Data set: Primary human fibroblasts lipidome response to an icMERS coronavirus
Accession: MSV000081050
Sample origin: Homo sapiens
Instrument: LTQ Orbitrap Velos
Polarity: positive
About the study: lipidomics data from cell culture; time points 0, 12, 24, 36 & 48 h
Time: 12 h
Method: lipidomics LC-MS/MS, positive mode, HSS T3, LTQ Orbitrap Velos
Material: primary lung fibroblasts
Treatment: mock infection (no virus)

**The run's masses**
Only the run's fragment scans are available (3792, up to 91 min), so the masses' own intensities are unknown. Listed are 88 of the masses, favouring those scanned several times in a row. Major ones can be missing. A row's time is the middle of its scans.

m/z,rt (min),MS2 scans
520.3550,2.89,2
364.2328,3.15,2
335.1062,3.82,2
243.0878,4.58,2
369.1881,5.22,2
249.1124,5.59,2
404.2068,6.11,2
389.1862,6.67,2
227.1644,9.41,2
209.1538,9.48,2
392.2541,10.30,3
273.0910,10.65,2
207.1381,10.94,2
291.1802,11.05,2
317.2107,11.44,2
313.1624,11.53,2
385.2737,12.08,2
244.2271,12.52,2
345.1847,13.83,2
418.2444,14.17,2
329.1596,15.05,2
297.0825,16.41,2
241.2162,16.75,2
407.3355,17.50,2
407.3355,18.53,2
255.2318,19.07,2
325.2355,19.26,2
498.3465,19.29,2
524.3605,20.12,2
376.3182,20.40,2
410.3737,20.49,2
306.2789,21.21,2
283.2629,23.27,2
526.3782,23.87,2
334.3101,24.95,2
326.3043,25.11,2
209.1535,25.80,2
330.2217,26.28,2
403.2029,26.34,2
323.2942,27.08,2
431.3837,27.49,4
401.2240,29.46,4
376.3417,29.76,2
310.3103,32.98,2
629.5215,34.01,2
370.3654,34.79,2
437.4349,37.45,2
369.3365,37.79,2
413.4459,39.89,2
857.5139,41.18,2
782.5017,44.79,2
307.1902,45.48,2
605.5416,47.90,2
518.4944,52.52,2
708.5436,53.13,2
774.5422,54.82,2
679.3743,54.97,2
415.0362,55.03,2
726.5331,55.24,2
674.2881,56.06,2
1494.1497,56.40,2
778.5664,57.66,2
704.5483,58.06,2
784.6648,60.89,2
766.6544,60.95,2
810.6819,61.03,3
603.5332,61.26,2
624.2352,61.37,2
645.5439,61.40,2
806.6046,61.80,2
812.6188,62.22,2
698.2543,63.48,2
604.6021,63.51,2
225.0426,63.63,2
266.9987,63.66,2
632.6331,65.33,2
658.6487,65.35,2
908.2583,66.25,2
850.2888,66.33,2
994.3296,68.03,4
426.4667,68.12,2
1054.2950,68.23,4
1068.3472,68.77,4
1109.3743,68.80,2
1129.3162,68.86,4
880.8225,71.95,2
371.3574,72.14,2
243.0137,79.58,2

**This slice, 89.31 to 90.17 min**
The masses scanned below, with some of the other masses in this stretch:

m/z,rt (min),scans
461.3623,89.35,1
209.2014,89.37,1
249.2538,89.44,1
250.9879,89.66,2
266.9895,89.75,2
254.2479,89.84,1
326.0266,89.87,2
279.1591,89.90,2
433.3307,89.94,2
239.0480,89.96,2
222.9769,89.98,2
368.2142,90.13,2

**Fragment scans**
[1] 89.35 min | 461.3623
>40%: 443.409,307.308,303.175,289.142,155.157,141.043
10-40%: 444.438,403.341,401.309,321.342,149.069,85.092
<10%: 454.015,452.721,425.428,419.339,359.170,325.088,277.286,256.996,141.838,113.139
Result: Composition C29H49O4+; not identified further. This scan alone may not settle the call. Much of the strong signal is not assigned to this ion.

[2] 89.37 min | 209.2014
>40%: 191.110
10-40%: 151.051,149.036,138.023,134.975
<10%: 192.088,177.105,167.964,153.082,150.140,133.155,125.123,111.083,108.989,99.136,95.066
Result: Best ion formula, uncertain: C13H25N2+. This scan alone may not settle the call. Much of the strong signal is not assigned to this ion.

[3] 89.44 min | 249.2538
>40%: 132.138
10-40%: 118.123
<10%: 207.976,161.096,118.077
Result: By mass alone: 132.138 C7H18NO+, 118.123 C6H16NO+.

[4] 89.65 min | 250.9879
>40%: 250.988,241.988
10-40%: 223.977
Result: Likely inorganic or metal-containing ion.

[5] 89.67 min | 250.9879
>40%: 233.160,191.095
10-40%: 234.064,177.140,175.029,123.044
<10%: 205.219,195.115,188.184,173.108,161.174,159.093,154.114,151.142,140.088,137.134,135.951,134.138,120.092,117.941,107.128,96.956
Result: Likely inorganic or metal-containing ion. This scan alone may not settle the call.

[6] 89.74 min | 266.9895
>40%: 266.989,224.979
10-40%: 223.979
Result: Likely inorganic or metal-containing ion.

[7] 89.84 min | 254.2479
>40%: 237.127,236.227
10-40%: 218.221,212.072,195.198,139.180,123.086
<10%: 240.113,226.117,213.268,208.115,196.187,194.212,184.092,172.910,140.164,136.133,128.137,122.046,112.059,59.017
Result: Best ion formula, uncertain: C16H32NO+. This scan alone may not settle the call. Much of the strong signal is not assigned to this ion.

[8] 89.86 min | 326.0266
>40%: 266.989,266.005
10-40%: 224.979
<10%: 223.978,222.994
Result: Neutral losses: C2H4O2 to 266.005. Tentative formulas, best first: C14H7F3NO5+, score 0.29; C12H12N3O4S2+, score 0.29.

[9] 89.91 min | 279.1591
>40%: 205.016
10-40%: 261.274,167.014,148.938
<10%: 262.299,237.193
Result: Composition C16H23O4+; not identified further. This scan alone may not settle the call. Much of the strong signal is not assigned to this ion.

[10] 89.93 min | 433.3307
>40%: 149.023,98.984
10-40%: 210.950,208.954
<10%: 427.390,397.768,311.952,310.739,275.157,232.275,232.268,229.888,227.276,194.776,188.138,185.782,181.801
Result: Composition C27H45O4+; not identified further. This scan alone may not settle the call. Much of the strong signal is not assigned to this ion.

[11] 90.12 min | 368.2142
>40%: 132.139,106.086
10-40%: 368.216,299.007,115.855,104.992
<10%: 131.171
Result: By mass alone: 132.139 C7H18NO+, 106.086 C4H12NO2+.

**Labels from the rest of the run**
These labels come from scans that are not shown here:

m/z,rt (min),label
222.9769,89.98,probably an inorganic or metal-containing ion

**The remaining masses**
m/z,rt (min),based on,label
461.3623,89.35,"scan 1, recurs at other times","probably C29H49O4+ (the spectrum may be mixed) (perhaps background, or a peak's tail)"
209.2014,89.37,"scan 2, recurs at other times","tentatively C13H25N2+ (the spectrum may be mixed) (perhaps background, or a peak's tail)"
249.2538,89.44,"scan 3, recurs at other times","not assigned (perhaps background, or a peak's tail)"
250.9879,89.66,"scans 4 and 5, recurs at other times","probably an inorganic or metal-containing ion (perhaps background, or a peak's tail)"
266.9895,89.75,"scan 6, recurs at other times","probably an inorganic or metal-containing ion (perhaps background, or a peak's tail)"
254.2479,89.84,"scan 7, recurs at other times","tentatively C16H32NO+ (the spectrum may be mixed) (perhaps background, or a peak's tail)"
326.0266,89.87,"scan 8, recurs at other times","not assigned (perhaps background, or a peak's tail)"
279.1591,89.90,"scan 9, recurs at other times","probably C16H23O4+ (the spectrum may be mixed) (perhaps background, or a peak's tail)"
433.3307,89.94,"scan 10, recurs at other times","probably C27H45O4+ (the spectrum may be mixed) (perhaps background, or a peak's tail)"
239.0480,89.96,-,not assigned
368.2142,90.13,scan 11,not assigned